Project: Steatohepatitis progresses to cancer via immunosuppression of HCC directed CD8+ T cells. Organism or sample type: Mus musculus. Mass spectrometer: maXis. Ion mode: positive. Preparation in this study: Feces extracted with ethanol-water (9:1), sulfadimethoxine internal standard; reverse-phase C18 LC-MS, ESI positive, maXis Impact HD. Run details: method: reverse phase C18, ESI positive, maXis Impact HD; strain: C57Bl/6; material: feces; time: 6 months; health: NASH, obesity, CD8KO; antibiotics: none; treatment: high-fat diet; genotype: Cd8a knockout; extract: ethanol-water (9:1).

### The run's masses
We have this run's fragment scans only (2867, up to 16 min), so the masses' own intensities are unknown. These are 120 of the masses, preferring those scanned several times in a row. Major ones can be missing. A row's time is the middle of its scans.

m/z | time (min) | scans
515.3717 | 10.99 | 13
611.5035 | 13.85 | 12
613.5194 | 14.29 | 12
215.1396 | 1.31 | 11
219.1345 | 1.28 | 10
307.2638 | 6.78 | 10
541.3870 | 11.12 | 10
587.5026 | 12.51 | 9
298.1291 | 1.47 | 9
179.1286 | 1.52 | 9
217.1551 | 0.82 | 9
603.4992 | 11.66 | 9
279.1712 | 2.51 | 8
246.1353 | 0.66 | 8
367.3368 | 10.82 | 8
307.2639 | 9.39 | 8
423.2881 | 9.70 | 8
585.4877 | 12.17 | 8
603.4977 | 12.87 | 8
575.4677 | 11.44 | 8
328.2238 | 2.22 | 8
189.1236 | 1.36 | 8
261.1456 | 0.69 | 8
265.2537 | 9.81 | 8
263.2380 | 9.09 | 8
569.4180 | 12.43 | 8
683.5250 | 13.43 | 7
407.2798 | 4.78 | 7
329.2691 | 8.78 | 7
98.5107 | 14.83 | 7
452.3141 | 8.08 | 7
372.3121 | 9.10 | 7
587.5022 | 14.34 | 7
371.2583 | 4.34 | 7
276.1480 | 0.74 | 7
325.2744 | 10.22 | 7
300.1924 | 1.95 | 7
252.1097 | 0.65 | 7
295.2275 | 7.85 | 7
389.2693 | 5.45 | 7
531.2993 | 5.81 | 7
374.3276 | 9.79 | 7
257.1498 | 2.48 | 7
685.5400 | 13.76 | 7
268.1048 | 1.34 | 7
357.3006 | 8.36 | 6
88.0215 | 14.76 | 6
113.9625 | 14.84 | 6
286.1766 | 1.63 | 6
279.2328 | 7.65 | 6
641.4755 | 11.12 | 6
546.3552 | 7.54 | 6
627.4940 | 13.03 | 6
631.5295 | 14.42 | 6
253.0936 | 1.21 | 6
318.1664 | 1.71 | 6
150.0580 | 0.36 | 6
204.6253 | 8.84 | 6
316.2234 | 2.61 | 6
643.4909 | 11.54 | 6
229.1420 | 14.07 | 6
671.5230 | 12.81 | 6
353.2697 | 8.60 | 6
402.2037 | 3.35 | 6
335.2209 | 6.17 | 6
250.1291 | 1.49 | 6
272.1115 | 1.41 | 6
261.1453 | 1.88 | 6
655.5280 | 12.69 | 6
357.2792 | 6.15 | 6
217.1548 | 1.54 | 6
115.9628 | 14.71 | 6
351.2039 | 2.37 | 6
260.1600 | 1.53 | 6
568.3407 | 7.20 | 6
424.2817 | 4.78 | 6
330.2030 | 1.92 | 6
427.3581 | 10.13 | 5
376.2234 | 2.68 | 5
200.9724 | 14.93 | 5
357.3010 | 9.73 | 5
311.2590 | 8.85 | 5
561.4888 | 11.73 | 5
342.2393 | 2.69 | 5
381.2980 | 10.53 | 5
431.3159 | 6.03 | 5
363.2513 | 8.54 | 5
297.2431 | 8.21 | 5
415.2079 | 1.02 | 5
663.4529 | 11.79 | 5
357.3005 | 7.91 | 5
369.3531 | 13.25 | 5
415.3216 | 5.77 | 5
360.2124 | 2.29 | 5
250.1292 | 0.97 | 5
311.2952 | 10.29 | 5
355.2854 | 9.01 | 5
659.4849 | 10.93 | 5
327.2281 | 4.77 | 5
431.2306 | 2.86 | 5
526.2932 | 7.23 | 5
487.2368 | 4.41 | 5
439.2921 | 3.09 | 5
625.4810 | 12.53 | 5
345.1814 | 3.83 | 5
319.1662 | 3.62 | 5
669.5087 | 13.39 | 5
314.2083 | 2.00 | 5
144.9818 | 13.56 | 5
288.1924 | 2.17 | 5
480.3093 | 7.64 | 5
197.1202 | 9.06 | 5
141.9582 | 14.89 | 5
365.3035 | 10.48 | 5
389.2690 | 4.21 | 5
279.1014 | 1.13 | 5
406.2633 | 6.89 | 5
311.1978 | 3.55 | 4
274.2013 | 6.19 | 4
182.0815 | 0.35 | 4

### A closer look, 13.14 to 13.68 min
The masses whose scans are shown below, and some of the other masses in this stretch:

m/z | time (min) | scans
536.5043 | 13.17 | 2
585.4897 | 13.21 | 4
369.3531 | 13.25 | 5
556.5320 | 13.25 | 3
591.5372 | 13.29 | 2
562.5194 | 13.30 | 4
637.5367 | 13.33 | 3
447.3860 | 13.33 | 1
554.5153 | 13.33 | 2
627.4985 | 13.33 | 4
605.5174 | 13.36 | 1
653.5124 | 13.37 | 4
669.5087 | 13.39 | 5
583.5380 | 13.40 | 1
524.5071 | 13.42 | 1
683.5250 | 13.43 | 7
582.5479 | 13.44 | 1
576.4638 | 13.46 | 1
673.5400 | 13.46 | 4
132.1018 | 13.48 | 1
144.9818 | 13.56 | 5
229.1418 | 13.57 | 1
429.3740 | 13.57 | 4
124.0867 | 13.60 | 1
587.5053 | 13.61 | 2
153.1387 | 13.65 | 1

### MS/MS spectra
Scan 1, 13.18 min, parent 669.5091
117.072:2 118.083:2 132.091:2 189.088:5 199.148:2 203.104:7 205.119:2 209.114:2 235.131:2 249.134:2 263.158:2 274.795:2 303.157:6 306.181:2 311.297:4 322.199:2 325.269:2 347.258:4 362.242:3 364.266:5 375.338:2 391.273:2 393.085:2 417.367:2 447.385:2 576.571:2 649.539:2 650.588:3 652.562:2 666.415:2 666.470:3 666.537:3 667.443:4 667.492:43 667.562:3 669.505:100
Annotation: Best ion formula, uncertain: C42H69O6+.

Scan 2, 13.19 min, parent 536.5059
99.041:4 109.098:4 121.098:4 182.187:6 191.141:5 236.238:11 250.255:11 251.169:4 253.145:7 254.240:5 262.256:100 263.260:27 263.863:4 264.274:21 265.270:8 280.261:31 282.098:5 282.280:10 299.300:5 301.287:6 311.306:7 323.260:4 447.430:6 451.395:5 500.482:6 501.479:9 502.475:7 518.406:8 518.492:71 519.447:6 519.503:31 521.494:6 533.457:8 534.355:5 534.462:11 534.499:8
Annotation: The ion is C34H66NO3+. A better scan would help confirm this.

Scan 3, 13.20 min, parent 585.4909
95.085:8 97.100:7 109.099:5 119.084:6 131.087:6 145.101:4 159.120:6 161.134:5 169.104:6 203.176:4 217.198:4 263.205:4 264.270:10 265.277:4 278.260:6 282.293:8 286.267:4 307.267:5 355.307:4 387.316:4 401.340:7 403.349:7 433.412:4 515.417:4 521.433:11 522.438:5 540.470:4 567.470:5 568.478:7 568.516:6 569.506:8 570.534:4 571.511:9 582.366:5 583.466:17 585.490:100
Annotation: Fragments with one fitting formula: 145.101 C11H13+, 97.100 C7H13+, 95.085 C7H11+.

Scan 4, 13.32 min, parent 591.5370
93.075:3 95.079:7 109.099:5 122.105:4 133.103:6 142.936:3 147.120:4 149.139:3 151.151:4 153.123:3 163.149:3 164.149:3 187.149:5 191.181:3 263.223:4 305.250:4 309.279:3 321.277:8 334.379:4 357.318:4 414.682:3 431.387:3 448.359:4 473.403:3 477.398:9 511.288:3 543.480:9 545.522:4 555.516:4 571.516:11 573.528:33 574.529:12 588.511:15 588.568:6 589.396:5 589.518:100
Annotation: The ion is C38H71O4+.

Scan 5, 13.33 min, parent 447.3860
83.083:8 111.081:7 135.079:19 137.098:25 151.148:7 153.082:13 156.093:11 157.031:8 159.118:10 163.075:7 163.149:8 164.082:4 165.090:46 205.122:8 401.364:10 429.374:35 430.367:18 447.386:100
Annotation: Mass differences fit H2O to 429.374. Fragments with one fitting formula: 151.148 C11H19+, 111.081 C7H11O+.

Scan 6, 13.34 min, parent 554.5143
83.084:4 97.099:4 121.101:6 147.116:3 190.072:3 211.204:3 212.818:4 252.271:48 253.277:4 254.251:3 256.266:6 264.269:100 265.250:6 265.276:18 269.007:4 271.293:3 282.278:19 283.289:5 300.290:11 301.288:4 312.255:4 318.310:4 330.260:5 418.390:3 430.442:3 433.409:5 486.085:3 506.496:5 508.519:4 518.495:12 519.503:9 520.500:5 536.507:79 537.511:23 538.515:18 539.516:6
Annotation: The ion is C34H68NO4+. A better scan would help confirm this.

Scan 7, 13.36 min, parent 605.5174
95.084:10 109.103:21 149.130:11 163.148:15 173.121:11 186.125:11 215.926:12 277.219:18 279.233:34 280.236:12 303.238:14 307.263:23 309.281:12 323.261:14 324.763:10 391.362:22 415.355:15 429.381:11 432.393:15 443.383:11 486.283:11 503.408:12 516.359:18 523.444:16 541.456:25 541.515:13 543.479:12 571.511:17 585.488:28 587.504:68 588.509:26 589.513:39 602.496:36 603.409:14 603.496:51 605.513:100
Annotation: Best ion formula, uncertain: C38H69O5+. A better scan would help confirm this.

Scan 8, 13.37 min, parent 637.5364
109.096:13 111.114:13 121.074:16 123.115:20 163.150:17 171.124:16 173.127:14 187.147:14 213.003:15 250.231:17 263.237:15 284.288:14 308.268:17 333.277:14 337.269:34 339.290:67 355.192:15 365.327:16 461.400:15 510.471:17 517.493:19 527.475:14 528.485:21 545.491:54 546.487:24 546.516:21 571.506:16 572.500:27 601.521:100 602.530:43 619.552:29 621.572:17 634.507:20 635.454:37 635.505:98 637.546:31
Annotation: Fragments with one fitting formula: 123.115 C9H15+.

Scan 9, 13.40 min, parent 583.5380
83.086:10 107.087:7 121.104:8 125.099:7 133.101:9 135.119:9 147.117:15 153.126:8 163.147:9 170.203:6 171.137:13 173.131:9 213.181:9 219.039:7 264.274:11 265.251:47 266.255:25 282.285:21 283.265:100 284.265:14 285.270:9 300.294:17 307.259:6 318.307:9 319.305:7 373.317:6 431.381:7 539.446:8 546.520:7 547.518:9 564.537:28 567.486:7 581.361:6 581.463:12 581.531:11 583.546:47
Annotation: Fragments with one fitting formula: 163.147 C12H19+, 147.117 C11H15+, 133.101 C10H13+, 83.086 C6H11+.

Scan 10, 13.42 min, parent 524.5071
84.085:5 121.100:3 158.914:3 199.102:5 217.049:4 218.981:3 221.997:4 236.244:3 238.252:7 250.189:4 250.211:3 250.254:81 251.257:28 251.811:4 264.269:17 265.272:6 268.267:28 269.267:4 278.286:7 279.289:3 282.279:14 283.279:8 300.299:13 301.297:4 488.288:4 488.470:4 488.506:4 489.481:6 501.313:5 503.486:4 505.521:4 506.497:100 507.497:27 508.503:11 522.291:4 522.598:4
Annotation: Best ion formula, uncertain: C33H66NO3+. A better scan would help confirm this.

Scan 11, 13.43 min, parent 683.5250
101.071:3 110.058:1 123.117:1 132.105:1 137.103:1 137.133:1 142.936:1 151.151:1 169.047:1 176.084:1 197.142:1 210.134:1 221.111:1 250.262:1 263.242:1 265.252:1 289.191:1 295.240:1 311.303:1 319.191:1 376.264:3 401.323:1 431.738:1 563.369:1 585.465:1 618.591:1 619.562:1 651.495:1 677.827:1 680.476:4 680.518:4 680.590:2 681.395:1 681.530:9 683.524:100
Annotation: Best ion formula, uncertain: C43H71O6+. A better scan would help confirm this.

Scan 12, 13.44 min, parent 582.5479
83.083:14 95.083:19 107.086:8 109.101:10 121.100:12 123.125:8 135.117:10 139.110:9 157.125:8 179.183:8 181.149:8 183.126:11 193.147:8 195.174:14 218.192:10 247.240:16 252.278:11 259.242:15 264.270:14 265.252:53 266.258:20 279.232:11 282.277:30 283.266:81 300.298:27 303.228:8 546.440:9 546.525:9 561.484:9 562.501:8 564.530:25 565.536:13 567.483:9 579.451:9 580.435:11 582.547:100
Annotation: Mass differences fit 2 H2O to 546.525. Fragments with one fitting formula: 135.117 C10H15+, 121.100 C9H13+, 109.101 C8H13+, 107.086 C8H11+.

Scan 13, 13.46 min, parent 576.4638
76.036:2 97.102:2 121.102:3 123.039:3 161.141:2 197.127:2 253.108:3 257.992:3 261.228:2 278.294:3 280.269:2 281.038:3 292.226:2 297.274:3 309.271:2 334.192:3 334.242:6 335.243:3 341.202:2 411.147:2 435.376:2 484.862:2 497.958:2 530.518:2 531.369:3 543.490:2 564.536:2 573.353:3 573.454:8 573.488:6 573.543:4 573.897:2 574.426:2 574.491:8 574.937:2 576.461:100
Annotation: Best ion formula, uncertain: C33H63NNaO5+. This ion alone may not settle the call.

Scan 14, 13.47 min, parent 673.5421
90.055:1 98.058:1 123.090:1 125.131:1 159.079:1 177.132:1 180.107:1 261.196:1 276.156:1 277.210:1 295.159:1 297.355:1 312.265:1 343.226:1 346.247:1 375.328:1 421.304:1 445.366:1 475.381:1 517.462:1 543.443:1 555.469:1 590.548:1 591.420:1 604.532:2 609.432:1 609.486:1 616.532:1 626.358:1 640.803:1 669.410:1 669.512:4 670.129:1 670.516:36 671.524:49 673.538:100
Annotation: Best ion formula, uncertain: C42H73O6+. A better scan would help confirm this.

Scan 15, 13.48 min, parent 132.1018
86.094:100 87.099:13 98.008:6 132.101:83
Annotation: The ion is C6H14NO2+.

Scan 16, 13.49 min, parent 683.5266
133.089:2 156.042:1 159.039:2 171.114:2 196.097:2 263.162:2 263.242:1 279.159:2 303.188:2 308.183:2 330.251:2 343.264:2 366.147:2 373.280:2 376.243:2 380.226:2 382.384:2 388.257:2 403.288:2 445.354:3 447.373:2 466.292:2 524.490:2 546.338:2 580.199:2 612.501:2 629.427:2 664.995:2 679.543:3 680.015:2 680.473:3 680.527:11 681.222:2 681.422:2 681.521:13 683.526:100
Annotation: Best ion formula, uncertain: C43H71O6+. A better scan would help confirm this.

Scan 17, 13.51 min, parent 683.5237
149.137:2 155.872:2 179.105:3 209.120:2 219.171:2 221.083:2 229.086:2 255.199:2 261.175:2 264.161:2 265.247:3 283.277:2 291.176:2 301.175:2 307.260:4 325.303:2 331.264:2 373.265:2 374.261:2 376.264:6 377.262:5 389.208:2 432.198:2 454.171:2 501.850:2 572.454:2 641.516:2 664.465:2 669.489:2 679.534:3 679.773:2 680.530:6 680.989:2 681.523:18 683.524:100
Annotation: Best ion formula, uncertain: C43H71O6+. A better scan would help confirm this.

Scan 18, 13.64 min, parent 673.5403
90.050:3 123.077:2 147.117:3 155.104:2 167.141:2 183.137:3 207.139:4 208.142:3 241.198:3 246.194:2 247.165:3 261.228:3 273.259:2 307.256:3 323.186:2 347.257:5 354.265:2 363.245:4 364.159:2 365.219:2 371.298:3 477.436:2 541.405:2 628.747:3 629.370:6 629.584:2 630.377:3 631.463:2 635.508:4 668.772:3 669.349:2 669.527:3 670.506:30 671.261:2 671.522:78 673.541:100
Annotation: Best ion formula, uncertain: C42H73O6+.

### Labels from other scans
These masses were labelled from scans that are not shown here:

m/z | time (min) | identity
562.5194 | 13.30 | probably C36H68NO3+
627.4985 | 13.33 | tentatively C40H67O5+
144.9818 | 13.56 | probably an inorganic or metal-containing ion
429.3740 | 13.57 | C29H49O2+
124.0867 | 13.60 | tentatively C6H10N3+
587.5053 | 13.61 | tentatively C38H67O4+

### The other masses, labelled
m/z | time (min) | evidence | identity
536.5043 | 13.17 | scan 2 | probably C34H66NO3+
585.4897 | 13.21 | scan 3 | unassigned
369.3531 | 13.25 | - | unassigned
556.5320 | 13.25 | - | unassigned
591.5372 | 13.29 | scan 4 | probably C38H71O4+
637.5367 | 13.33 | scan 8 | unassigned
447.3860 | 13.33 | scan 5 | unassigned
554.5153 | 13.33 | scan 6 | probably C34H68NO4+
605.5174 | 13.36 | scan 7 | tentatively C38H69O5+
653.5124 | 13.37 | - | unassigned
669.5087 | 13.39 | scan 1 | tentatively C42H69O6+
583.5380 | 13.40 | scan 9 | unassigned
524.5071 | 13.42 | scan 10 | tentatively C33H66NO3+
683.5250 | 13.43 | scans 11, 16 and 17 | tentatively C43H71O6+
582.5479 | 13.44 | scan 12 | unassigned
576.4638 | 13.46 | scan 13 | tentatively C33H63NNaO5+
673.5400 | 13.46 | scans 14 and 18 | tentatively C42H73O6+
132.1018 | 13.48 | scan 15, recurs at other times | probably C6H14NO2+ (perhaps background, or a peak's tail)
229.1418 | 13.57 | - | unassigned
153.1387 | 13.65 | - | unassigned